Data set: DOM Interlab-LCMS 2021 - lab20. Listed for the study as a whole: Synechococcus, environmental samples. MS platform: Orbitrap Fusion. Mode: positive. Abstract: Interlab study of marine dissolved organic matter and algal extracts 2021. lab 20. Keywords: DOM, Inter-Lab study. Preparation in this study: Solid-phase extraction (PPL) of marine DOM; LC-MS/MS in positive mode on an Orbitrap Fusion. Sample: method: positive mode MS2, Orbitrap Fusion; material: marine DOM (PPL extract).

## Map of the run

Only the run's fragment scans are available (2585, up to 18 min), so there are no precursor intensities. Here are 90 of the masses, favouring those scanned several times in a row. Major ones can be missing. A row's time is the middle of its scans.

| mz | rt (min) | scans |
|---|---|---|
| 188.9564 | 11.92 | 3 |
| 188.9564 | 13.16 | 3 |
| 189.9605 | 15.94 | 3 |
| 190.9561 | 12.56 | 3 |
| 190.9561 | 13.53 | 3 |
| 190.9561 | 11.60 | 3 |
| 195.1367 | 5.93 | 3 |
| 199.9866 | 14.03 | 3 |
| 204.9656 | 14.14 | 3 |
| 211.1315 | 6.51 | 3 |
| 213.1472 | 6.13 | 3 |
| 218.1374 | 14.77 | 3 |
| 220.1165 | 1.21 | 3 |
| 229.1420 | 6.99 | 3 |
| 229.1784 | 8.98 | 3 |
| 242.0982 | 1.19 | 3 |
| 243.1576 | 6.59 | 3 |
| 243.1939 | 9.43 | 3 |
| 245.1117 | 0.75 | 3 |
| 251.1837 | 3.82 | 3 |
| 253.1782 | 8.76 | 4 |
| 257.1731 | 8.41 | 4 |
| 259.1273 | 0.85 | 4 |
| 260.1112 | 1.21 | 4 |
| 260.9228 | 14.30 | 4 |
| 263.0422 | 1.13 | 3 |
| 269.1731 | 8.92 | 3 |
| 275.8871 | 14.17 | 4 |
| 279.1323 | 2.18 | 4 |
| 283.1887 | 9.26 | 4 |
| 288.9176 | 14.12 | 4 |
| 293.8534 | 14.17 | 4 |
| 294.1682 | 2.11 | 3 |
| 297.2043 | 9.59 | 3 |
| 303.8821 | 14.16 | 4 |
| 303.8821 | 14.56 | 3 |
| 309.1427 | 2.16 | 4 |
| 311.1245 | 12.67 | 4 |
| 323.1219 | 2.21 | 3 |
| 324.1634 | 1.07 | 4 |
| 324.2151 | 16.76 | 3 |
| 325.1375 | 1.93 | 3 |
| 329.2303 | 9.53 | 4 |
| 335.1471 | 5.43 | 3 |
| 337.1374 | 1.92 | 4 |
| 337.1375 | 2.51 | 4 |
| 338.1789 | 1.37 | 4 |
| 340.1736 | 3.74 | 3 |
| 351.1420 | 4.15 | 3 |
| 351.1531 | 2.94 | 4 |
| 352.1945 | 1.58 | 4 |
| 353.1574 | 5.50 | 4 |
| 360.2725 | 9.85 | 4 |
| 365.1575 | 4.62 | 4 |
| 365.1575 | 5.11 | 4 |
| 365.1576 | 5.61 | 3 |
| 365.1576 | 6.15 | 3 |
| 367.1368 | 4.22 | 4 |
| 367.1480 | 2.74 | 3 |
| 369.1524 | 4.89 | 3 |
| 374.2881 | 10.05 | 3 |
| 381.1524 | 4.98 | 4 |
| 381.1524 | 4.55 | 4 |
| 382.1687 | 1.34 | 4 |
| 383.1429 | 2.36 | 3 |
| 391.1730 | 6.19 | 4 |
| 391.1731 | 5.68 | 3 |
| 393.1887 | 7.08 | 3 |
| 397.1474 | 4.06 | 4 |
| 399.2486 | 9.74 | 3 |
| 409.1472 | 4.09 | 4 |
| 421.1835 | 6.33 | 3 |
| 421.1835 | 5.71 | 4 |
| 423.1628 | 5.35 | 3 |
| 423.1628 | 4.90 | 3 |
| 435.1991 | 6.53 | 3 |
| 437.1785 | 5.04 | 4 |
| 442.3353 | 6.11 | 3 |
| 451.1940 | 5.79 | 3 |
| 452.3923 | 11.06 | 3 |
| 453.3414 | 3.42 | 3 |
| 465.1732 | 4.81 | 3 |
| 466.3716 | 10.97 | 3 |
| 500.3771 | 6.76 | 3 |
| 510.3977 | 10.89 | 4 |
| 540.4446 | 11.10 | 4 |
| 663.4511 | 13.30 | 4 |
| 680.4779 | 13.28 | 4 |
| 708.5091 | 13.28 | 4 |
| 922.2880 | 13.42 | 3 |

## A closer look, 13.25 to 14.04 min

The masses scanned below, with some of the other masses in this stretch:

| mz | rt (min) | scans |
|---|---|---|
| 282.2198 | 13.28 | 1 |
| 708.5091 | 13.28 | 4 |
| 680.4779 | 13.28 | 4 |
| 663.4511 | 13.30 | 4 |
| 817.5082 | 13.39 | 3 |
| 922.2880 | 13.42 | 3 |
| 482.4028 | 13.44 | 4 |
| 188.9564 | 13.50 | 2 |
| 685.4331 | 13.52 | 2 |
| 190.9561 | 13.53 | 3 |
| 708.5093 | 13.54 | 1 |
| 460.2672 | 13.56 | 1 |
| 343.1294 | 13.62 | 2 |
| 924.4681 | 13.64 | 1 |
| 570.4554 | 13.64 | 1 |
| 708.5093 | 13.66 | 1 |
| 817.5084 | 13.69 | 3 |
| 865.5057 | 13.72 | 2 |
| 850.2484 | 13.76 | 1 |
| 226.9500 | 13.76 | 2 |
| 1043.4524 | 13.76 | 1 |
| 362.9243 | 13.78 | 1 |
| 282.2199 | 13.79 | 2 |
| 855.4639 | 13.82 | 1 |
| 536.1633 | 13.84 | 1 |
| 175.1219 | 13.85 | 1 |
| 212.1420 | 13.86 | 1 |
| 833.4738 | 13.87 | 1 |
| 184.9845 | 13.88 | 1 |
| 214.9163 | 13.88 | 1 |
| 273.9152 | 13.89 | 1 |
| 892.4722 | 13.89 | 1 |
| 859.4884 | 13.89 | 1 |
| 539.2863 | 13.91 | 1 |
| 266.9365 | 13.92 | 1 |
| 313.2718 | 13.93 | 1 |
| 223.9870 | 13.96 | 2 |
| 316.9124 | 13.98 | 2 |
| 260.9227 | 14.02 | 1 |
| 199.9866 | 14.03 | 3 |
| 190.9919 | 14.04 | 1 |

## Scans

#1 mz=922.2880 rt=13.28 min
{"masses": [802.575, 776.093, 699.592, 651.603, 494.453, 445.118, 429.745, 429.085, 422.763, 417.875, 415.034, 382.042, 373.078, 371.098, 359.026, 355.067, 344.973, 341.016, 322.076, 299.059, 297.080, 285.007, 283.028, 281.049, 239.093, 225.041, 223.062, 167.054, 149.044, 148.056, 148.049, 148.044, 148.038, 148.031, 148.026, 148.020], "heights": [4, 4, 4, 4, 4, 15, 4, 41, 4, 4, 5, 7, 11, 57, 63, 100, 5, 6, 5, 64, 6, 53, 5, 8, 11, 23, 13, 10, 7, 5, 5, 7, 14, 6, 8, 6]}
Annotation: Reads as siloxane background ion.

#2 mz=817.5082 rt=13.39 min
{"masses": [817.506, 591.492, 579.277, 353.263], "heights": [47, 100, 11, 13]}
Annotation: A weak lead: SQDG 32:0, C41H78O12S, [M+Na]+.
Fragment ions:
817.506 = C41H78NaO12S+ precursor
591.492 = C35H68NaO5+
579.277 = C25H48NaO11S+
353.263 = C19H38NaO4+

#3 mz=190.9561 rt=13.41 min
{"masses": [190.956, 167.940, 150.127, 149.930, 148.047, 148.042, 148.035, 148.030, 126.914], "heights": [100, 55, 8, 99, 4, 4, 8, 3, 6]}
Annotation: Reads as inorganic or metal-containing ion.

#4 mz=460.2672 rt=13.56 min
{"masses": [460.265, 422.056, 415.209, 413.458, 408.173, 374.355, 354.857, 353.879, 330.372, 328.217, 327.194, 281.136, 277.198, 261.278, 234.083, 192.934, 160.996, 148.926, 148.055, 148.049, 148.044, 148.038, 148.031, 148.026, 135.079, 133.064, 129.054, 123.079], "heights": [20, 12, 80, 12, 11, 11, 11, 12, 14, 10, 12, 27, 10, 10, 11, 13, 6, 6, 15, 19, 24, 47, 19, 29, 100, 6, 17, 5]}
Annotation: Neutral losses: C2H7N to 415.209. Low-mass fragments fit 148.038 C8H6NO2+, 135.079 C9H11O+, 129.054 C6H9O3+.

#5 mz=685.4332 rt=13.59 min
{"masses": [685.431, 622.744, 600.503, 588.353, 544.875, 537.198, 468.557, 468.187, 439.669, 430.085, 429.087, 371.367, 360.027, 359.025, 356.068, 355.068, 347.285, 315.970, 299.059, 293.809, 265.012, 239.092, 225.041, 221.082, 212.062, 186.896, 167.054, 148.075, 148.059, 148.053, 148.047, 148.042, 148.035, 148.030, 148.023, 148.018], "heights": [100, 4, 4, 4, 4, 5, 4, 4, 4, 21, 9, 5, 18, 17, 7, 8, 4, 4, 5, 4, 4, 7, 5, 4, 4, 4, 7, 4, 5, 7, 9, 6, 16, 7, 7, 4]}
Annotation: Tentative composition C42H63NaO4P+. This ion alone may not settle the call.

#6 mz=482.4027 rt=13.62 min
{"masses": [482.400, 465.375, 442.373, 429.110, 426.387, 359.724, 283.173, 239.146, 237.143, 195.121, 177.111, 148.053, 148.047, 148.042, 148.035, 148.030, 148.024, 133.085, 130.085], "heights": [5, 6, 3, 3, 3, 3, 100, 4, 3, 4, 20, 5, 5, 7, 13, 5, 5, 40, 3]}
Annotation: Ion C25H56NO7+, likely [M+NH4]+ of C25H52O7; structure open.
Fragment ions:
482.400 = C25H56NO7+ precursor
465.375 = C25H53O7+ (NH3 lost)
283.173 = C12H27O7+
Possible structures for C25H52O7 [M+NH4]+ (probability):
CCCCCCCCCCCCCOCCOCCOCCOCCOCCOCCO: 24%
CCCCCCCCCCCC(C)OCCOCCOCCOCCOCCOCCO (in silico): 8%
not listed: 68%

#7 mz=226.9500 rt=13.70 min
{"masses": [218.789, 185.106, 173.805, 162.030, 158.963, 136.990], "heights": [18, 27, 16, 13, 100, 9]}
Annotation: Reads as salt cluster ion.

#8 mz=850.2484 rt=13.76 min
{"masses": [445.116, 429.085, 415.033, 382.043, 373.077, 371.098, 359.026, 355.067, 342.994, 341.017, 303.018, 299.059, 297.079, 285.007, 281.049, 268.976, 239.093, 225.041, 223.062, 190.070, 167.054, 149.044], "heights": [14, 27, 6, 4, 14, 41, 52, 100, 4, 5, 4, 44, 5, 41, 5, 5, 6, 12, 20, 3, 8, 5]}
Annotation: Reads as siloxane background ion.

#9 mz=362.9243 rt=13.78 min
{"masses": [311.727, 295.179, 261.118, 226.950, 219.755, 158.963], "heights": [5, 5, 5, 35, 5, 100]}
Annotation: Reads as salt cluster ion.

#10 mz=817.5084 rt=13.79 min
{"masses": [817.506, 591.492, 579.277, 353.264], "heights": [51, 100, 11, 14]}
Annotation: A weak lead: SQDG 32:0, C41H78O12S, [M+Na]+.
Fragment ions:
817.506 = C41H78NaO12S+ precursor
353.264 = C19H38NaO4+

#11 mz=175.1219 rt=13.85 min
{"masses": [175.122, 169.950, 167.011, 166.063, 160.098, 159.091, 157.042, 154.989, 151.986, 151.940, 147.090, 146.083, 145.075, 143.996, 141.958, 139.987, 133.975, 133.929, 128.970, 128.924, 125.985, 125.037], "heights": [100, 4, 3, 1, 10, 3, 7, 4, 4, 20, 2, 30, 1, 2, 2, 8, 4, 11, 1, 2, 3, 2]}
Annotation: Tentative composition C11H15N2+.

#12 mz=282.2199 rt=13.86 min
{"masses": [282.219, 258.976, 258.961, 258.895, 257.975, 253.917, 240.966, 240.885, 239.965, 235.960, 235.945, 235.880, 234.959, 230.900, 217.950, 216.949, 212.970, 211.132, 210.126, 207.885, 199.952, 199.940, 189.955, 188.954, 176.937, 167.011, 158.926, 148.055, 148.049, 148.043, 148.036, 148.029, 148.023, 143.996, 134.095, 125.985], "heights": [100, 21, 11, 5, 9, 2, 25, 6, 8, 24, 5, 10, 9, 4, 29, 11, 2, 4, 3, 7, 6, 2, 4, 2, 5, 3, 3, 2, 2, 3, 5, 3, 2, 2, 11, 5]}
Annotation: Tentative composition C20H28N+. Some main peaks are unassigned, so the spectrum may be mixed.

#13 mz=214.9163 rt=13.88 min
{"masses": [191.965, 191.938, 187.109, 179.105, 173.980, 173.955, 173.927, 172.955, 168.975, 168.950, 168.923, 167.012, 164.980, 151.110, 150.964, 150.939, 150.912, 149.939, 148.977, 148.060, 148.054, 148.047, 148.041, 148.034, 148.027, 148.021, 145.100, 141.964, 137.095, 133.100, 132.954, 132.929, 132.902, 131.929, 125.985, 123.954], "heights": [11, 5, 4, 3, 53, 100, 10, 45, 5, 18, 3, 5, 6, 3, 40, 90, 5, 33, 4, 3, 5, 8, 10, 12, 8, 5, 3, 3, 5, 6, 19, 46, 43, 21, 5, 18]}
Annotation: Reads as inorganic or metal-containing ion.

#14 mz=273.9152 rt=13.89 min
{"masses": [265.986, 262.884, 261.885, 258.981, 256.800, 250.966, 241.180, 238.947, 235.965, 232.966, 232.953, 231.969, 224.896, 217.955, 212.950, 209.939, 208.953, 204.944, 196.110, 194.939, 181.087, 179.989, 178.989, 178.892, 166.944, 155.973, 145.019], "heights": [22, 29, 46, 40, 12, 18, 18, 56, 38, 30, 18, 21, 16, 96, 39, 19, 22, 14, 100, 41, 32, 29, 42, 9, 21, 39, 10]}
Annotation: Reads as inorganic or metal-containing ion.

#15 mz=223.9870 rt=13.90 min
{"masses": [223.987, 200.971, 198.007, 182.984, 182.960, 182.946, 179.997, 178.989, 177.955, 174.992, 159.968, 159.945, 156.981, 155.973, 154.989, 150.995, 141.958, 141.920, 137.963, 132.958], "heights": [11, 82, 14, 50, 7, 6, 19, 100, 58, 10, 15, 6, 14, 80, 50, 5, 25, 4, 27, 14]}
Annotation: Reads as inorganic or metal-containing ion.

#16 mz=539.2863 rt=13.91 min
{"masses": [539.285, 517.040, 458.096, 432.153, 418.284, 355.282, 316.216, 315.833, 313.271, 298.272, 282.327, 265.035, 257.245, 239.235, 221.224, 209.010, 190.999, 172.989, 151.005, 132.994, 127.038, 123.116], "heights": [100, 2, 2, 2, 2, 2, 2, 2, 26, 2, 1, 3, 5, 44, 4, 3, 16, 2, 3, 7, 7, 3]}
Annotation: Ranked ion formulas (unconfirmed): C26H43N4O6S+ 0.27. Low-mass fragments fit 127.038 C6H7O3+, 123.116 C9H15+.

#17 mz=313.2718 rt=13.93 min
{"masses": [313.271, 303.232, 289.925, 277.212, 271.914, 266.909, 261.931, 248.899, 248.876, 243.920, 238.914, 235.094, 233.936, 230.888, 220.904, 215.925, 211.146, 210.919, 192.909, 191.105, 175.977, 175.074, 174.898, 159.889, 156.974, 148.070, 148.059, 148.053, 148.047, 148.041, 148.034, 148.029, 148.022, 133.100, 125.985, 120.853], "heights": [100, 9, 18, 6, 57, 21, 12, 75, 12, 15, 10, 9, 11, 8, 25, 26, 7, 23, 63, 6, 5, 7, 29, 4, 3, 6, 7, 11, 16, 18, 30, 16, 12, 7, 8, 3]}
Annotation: No confident match or formula.

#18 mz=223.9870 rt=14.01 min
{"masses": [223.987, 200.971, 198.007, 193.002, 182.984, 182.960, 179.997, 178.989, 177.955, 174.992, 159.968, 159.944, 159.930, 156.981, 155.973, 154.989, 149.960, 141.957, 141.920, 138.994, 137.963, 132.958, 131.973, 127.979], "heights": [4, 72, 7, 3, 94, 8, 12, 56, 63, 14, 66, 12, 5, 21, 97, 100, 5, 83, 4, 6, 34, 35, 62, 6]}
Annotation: Reads as inorganic or metal-containing ion.

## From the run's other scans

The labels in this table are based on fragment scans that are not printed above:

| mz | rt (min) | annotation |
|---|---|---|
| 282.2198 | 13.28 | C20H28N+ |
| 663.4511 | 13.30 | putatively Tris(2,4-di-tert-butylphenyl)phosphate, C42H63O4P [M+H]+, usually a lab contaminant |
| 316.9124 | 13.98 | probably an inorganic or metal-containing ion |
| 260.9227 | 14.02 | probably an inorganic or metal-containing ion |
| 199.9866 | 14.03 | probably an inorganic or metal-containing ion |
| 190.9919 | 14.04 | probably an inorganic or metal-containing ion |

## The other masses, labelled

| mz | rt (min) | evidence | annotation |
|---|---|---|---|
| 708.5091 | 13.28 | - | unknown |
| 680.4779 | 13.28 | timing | probably [M+NH4]+ of the molecule that gives 663.4511 (putatively Tris(2,4-di-tert-butylphenyl)phosphate), usually a lab contaminant |
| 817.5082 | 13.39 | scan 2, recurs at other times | tentatively SQDG 32:0, C41H78O12S [M+Na]+ (perhaps background, or a peak's tail) |
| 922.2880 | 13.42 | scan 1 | probably a siloxane background ion |
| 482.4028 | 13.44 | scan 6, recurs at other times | probably C25H52O7 [M+NH4]+ (perhaps background, or a peak's tail) |
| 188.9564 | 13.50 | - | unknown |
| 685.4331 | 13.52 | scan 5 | tentatively C42H63NaO4P+ |
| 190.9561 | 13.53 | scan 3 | probably an inorganic or metal-containing ion |
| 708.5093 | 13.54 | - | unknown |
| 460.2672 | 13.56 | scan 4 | unknown |
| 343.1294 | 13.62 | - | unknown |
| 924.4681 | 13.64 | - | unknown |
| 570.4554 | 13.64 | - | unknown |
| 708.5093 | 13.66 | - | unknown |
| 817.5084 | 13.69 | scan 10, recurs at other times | tentatively SQDG 32:0, C41H78O12S [M+Na]+ (perhaps background, or a peak's tail) |
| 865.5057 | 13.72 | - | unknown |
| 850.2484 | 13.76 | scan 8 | probably a siloxane background ion |
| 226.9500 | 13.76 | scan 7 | probably a salt cluster ion |
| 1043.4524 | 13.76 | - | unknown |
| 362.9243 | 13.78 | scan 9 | probably a salt cluster ion |
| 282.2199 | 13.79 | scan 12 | tentatively C20H28N+ (the spectrum may be mixed) |
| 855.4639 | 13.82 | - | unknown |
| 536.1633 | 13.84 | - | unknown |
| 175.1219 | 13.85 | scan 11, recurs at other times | tentatively C11H15N2+ (perhaps background, or a peak's tail) |
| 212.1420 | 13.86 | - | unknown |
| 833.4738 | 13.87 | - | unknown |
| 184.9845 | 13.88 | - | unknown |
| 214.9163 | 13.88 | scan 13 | probably an inorganic or metal-containing ion |
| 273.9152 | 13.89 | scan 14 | probably an inorganic or metal-containing ion |
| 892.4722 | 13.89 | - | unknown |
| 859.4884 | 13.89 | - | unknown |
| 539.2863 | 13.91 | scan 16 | unknown |
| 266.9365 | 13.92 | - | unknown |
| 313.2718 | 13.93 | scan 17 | unknown |
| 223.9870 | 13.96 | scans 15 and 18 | probably an inorganic or metal-containing ion |

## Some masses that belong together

- At 13.30 min, 2 masses probably come from one molecule, putatively Tris(2,4-di-tert-butylphenyl)phosphate (C42H63O4P), usually a lab contaminant: 663.4511 [M+H]+ and 680.4779 [M+NH4]+.